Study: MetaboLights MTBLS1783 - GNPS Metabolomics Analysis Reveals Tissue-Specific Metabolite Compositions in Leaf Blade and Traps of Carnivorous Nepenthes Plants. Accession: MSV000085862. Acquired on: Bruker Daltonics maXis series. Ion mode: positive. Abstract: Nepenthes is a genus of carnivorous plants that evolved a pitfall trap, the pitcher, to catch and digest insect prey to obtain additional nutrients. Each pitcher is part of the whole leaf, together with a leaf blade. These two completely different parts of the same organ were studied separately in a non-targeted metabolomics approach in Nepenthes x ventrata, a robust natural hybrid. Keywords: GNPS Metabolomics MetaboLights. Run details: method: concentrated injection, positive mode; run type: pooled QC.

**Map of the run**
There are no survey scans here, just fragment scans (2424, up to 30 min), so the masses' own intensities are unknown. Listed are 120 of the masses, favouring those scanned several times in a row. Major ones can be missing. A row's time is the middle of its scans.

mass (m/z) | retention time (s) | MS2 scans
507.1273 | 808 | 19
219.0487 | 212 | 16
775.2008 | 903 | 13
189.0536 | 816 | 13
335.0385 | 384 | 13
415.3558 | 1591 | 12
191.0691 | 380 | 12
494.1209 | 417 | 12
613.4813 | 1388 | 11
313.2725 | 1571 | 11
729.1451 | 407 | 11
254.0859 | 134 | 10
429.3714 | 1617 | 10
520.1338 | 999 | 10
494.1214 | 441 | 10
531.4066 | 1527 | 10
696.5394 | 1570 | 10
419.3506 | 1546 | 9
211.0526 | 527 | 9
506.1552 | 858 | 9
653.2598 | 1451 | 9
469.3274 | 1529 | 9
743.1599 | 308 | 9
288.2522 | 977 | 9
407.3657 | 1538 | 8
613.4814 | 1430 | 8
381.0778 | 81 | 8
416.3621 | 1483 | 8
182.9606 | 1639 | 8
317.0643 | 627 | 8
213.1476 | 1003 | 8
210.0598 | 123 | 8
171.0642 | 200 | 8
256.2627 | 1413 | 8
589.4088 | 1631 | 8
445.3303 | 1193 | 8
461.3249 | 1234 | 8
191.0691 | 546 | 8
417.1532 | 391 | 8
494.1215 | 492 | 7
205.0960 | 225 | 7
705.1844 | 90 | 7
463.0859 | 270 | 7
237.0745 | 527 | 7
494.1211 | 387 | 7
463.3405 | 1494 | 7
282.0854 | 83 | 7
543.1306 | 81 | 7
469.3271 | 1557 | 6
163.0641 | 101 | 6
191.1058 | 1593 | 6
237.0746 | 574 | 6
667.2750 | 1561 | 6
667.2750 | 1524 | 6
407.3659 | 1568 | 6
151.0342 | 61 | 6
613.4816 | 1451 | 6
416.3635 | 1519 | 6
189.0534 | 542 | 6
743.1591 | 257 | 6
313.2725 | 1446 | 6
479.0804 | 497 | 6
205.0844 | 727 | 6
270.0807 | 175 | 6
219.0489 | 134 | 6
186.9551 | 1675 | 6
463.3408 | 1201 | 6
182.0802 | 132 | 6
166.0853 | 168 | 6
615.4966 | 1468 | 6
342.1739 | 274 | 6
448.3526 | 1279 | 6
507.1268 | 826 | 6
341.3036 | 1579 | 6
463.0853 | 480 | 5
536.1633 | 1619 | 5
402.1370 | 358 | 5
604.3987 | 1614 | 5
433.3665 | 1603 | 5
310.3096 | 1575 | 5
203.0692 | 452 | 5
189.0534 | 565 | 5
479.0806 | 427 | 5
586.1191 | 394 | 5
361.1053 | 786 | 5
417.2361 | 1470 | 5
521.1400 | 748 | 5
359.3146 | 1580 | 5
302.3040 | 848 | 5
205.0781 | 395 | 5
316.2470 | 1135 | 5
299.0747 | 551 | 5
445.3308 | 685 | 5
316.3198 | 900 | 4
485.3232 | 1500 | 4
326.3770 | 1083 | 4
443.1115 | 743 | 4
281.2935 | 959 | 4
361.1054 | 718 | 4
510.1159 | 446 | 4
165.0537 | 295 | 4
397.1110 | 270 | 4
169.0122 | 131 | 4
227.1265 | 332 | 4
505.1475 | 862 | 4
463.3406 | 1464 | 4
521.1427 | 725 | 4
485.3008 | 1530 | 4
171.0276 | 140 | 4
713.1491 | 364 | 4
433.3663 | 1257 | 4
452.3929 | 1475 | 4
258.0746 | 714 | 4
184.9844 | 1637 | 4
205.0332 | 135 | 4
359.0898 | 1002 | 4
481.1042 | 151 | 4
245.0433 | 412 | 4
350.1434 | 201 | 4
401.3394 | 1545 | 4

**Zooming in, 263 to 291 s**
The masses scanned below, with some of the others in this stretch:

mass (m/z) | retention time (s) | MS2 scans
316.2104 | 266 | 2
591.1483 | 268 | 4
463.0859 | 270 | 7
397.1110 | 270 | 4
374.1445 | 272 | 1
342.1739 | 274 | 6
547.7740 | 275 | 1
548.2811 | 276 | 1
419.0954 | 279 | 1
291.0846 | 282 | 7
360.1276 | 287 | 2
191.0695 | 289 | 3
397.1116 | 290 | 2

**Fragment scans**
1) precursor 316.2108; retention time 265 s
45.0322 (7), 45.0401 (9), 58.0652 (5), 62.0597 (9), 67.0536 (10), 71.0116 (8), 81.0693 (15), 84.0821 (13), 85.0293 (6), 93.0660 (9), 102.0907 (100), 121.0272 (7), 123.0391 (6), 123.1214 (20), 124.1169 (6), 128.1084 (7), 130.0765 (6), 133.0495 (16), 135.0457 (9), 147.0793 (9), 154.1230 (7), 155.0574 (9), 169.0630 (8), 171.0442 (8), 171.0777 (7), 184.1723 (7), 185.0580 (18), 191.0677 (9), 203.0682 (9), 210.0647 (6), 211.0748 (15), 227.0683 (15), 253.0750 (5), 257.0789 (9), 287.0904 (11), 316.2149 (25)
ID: Ion C16H30NO5+, likely [M+H]+ of C16H29NO5; structure open. A better scan would help confirm this.
Candidates for C16H29NO5 [M+H]+, with the chance of each:
  COC(=O)CCC(=O)OCCN1C(C)(C)CC(O)CC1(C)C: 0.24
  something else: 0.76
Peak formulas, by exact mass:
  58.0652 C3H8N+
  62.0597 C2H8NO+
  67.0536 C5H7+
  81.0693 C6H9+
  85.0293 C4H5O2+
  102.0907 C5H12NO+
  133.0495 C5H9O4+
  154.1230 C9H16NO+
  316.2149 precursor

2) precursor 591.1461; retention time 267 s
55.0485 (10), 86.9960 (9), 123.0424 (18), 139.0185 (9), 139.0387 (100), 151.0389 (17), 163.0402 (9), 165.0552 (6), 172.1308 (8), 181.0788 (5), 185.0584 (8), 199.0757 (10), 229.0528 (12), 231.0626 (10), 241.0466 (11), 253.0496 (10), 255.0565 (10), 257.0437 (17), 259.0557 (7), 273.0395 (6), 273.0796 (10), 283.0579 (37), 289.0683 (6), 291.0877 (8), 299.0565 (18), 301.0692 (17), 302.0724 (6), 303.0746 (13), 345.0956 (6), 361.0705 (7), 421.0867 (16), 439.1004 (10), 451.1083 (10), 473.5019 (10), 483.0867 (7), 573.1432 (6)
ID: Ion formula probably C23H31N2O14S+.
Peak formulas, by exact mass:
  139.0387 C7H7O3+
  151.0389 C8H7O3+
  165.0552 C9H9O3+
  181.0788 C9H13N2S+
  185.0584 C4H13N2O4S+
  199.0757 C13H11O2+
  229.0528 C10H13O4S+
  259.0557 C9H11N2O7+
  273.0796 C12H17O5S+
  283.0579 C20H11S+
  289.0683 C19H13OS+
  303.0746 C9H19O9S+
  421.0867 C18H17N2O10+
  439.1004 C15H23N2O11S+
  451.1083 C17H23O14+
  483.0867 C19H19N2O13+

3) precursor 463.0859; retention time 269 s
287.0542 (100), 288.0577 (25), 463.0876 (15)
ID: [M+H]+ of C21H18O12; a weak lead is Scutellarein-7-glucuronide, O=C(O)C1OC(Oc2cc3oc(-c4ccc(O)cc4)cc(=O)c3c(O)c2O)C(O)C(O)C1O or something close to it. Likely class: Flavonoids. A better scan would help confirm this.
Candidates, with the chance of each:
  Scutellarein-7-glucuronide, O=C(O)C1OC(Oc2cc3oc(-c4ccc(O)cc4)cc(=O)c3c(O)c2O)C(O)C(O)C1O as [M+H]+: 0.26
  O=C(O)C1OC(Oc2cc3c(O)cc(O)cc3[o+]c2-c2ccc(O)c(O)c2)C(O)C(O)C1O as [M]+: 0.12
  O=C(O)C1OC(Oc2cc(O)c3cc(O)c(-c4ccc(O)c(O)c4)[o+]c3c2)C(O)C(O)C1O as [M]+: 0.07
  O=C(O)C1OC(Oc2cc(-c3[o+]c4cc(O)cc(O)c4cc3O)ccc2O)C(O)C(O)C1O as [M]+: 0.05
  Luteolin 3'-o-glucuronide, O=C(O)C1OC(Oc2cc(-c3cc(=O)c4c(O)cc(O)cc4o3)ccc2O)C(O)C(O)C1O as [M+H]+: 0.03
  something else: 0.47
Peak formulas, by exact mass:
  287.0542 C15H11O6+
  463.0876 precursor

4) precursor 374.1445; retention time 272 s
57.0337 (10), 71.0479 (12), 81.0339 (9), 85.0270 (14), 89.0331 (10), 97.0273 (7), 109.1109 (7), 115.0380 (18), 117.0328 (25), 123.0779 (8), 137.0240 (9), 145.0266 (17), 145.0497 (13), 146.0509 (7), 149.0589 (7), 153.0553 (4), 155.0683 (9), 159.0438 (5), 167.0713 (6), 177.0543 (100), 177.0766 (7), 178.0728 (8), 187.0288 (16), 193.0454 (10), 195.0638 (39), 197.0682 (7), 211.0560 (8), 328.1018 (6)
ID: Ion C16H24NO9+, likely [M+NH4]+ of C16H20O9; structure open. A better scan would help confirm this.
Peak formulas, by exact mass:
  57.0337 C3H5O+
  81.0339 C5H5O+
  115.0380 C5H7O3+
  117.0328 C8H5O+
  137.0240 C7H5O3+
  145.0497 C6H9O4+
  149.0589 C9H9O2+
  153.0553 C8H9O3+
  159.0438 C10H7O2+
  177.0543 C10H9O3+
  177.0766 C7H13O5+
  328.1018 C14H18NO8+ loss of C2H6O

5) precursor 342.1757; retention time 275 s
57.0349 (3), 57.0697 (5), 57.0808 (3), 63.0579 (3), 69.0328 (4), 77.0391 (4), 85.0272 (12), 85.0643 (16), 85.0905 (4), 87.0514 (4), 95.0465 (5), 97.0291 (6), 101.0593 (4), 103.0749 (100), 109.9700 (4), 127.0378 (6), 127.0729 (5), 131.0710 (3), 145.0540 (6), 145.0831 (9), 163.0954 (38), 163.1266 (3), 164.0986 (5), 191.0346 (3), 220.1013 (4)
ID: No confident formula. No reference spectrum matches.

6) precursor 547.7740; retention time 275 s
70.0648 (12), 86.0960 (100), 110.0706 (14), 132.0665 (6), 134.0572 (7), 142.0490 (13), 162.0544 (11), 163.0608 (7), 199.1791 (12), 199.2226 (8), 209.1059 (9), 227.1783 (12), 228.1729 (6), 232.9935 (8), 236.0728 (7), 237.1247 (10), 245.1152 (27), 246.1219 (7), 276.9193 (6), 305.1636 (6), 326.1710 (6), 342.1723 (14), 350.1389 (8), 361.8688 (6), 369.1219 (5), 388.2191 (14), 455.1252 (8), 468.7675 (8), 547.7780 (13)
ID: By mass alone: 110.0706 C5H8N3+, 86.0960 C5H12N+, 70.0648 C4H8N+. Often a marker: 86.0960 (leucine or isoleucine immonium); isomers are possible. No confident formula. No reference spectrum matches.

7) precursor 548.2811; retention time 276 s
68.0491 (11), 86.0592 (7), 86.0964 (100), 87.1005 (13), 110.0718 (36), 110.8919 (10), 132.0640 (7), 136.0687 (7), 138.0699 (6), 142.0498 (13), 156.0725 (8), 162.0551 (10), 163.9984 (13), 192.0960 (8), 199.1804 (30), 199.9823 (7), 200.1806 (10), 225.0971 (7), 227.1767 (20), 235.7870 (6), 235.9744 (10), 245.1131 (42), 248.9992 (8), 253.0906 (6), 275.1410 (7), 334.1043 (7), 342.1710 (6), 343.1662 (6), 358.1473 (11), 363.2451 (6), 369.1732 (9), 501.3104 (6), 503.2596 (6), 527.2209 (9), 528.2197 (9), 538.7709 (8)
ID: By mass alone: 142.0498 C6H8NO3+, 86.0964 C5H12N+, 68.0491 C4H6N+. Often a marker: 86.0964 (leucine or isoleucine immonium); isomers are possible. No confident formula. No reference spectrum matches.

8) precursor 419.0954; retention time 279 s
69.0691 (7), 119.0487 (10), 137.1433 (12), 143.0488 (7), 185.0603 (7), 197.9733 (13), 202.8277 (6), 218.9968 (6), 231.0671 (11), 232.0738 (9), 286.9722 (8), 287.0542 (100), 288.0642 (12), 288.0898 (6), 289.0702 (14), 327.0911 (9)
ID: Ion formula C20H19O10+; adduct and structure open.
Peak formulas, by exact mass:
  69.0691 C5H9+
  119.0487 C8H7O+
  143.0488 C10H7O+
  185.0603 C12H9O2+
  287.0542 C15H11O6+
  289.0702 C15H13O6+

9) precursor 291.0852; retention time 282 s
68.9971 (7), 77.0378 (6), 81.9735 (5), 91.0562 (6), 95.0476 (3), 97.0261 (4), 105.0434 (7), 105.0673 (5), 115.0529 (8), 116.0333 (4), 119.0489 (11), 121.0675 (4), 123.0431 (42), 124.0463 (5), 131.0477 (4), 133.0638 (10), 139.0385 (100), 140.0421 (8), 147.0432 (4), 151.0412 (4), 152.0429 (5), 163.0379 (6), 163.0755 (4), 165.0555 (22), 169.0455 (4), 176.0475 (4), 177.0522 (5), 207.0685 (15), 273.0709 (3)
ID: [M+H]+ of C15H14O6; a weak lead is epicatechin, Oc1cc(O)c2c(c1)OC(c1ccc(O)c(O)c1)C(O)C2 or something close to it. A better scan would help confirm this.
Candidates for C15H14O6 [M+H]+, with the chance of each:
  epicatechin, Oc1cc(O)c2c(c1)OC(c1ccc(O)c(O)c1)C(O)C2: 0.32
  3`,4,4`,5,7-Pentahydroxyflavan, Oc1cc(O)c2c(c1)OC(c1ccc(O)c(O)c1)CC2O: 0.06
  something else: 0.62
Peak formulas, by exact mass:
  68.9971 C3HO2+
  77.0378 C6H5+
  119.0489 C8H7O+
  123.0431 C7H7O2+
  133.0638 C9H9O+
  139.0385 C7H7O3+
  163.0379 C9H7O3+

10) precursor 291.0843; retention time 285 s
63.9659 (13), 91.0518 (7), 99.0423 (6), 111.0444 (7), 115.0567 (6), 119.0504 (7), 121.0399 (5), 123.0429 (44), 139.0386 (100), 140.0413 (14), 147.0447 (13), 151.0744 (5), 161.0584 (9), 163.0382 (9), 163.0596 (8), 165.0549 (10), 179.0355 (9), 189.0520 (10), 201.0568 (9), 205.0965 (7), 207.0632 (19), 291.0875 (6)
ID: [M+H]+ of C15H14O6; a weak lead is epicatechin, Oc1cc(O)c2c(c1)OC(c1ccc(O)c(O)c1)C(O)C2 or something close to it. A better scan would help confirm this.
Candidates for C15H14O6 [M+H]+, with the chance of each:
  epicatechin, Oc1cc(O)c2c(c1)OC(c1ccc(O)c(O)c1)C(O)C2: 0.32
  3`,4,4`,5,7-Pentahydroxyflavan, Oc1cc(O)c2c(c1)OC(c1ccc(O)c(O)c1)CC2O: 0.06
  something else: 0.62
Peak formulas, by exact mass:
  111.0444 C6H7O2+
  139.0386 C7H7O3+
  147.0447 C9H7O2+
  151.0744 C9H11O2+
  163.0382 C9H7O3+
  165.0549 C9H9O3+
  291.0875 precursor

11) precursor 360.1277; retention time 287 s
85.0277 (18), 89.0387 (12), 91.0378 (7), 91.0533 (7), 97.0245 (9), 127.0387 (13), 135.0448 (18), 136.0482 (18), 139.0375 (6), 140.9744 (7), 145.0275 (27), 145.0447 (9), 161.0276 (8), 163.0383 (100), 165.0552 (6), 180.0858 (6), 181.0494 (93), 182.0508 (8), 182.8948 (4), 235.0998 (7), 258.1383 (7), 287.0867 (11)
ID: Ion C15H22NO9+, likely [M+NH4]+ of C15H18O9; structure open. A better scan would help confirm this.
Candidates for C15H18O9 [M+NH4]+, with the chance of each:
  Caffeic acid hexoside, O=C(C=Cc1ccc(O)c(O)c1)OC1OC(CO)C(O)C(O)C1O: 0.26
  Glucocaffeic acid, O=C(O)C=Cc1ccc(OC2OC(CO)C(O)C(O)C2O)c(O)c1: 0.16
  Caffeic acid 3-glucoside, O=C(O)C=Cc1ccc(O)c(OC2OC(CO)C(O)C(O)C2O)c1: 0.15
  something else: 0.43
Peak formulas, by exact mass:
  85.0277 C4H5O2+
  89.0387 C7H5+
  91.0533 C7H7+
  127.0387 C6H7O3+
  135.0448 C8H7O2+
  145.0275 C9H5O2+
  163.0383 C9H7O3+
  165.0552 C9H9O3+
  180.0858 C6H14NO5+
  181.0494 C9H9O4+

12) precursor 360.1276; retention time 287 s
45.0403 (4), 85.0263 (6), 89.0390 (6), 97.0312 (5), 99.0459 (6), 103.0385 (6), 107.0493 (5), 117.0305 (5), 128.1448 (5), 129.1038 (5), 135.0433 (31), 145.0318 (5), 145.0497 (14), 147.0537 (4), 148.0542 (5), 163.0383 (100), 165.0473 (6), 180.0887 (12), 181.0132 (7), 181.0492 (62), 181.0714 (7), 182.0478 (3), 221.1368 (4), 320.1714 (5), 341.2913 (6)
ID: Likely Glucocaffeic acid, O=C(O)C=Cc1ccc(OC2OC(CO)C(O)C(O)C2O)c(O)c1 or a close isomer (C15H18O9, [M+NH4]+). Likely class: Organooxygen compounds.
Candidates for C15H18O9 [M+NH4]+, with the chance of each:
  Glucocaffeic acid, O=C(O)C=Cc1ccc(OC2OC(CO)C(O)C(O)C2O)c(O)c1: 0.22
  Caffeic acid 3-glucoside, O=C(O)C=Cc1ccc(O)c(OC2OC(CO)C(O)C(O)C2O)c1: 0.21
  Caffeic acid hexoside, O=C(C=Cc1ccc(O)c(O)c1)OC1OC(CO)C(O)C(O)C1O: 0.11
  something else: 0.46
Peak formulas, by exact mass:
  89.0390 C7H5+
  103.0385 C4H7O3+
  107.0493 C7H7O+
  135.0433 C8H7O2+
  145.0497 C6H9O4+
  163.0383 C9H7O3+
  181.0132 C8H5O5+
  181.0492 C9H9O4+
  181.0714 C6H13O6+

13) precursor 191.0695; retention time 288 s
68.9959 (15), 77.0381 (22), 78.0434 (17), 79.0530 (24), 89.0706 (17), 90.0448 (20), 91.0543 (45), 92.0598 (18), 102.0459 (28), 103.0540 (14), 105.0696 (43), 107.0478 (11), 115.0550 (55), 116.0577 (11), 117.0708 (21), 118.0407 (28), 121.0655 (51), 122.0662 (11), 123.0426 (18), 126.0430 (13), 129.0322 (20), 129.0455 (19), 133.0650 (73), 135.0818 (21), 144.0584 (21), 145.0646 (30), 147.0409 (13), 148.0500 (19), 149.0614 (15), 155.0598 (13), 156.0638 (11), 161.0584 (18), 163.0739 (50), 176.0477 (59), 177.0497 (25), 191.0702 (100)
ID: Ion formula C11H11O3+; adduct and structure open.

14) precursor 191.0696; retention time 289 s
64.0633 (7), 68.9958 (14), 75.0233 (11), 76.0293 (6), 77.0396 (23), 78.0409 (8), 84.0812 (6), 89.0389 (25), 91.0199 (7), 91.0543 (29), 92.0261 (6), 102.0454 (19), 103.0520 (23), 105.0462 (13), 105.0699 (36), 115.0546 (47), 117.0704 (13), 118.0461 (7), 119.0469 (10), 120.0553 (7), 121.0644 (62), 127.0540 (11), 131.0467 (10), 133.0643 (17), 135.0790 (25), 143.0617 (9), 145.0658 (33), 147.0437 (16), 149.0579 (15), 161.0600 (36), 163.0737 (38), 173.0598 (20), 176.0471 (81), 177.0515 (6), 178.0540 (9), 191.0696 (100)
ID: Ion C11H11O3+, likely [M+H]+ of C11H10O3; structure open.
Peak formulas, by exact mass:
  89.0389 C7H5+
  91.0543 C7H7+
  102.0454 C8H6+•
  105.0699 C8H9+ loss of C3H2O3
  115.0546 C9H7+ loss of C2H4O3
  117.0704 C9H9+ loss of C2H2O3
  121.0644 C8H9O+ loss of C3H2O2
  127.0540 C10H7+ loss of CH2O2 + H2O
  133.0643 C9H9O+ loss of C2H2O2
  147.0437 C9H7O2+ loss of C2H4O
  161.0600 C10H9O2+ loss of CH2O
  173.0598 C11H9O2+ loss of H2O
  176.0471 C10H8O3+•
  191.0696 precursor

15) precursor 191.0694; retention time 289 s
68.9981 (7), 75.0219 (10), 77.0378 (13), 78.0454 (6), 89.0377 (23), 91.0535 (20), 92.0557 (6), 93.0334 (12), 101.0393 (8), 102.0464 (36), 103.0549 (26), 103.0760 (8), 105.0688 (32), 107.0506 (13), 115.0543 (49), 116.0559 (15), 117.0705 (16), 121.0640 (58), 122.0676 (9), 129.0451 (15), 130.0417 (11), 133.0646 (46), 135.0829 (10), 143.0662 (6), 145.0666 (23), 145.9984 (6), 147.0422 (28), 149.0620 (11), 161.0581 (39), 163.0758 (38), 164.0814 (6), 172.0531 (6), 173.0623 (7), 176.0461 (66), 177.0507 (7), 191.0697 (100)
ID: Ion C11H11O3+, likely [M+H]+ of C11H10O3; structure open.
Peak formulas, by exact mass:
  77.0378 C6H5+
  89.0377 C7H5+
  91.0535 C7H7+
  93.0334 C6H5O+ loss of C5H6O2
  101.0393 C8H5+ loss of C3H6O3
  102.0464 C8H6+•
  103.0549 C8H7+ loss of C3H4O3
  115.0543 C9H7+ loss of C2H4O3
  117.0705 C9H9+ loss of C2H2O3
  121.0640 C8H9O+ loss of C3H2O2
  130.0417 C9H6O+•
  133.0646 C9H9O+ loss of C2H2O2
  163.0758 C10H11O2+ loss of CO
  176.0461 C10H8O3+•
  191.0697 precursor

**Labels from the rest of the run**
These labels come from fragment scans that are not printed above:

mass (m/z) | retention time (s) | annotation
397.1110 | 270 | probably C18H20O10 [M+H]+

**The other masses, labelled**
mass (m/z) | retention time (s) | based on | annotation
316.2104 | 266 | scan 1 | probably C16H29NO5 [M+H]+
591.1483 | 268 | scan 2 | tentatively C23H31N2O14S+
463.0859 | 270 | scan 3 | tentatively Scutellarein-7-glucuronide or an isomer, C21H18O12 [M+H]+
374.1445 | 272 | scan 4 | probably C16H20O9 [M+NH4]+
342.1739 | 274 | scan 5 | not assigned
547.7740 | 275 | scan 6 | not assigned
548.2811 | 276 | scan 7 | not assigned
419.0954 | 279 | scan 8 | C20H19O10+
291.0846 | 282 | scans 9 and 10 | tentatively epicatechin or an isomer, C15H14O6 [M+H]+
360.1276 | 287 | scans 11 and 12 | likely Glucocaffeic acid or an isomer, C15H18O9 [M+NH4]+
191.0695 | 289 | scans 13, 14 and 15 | probably C11H10O3 [M+H]+
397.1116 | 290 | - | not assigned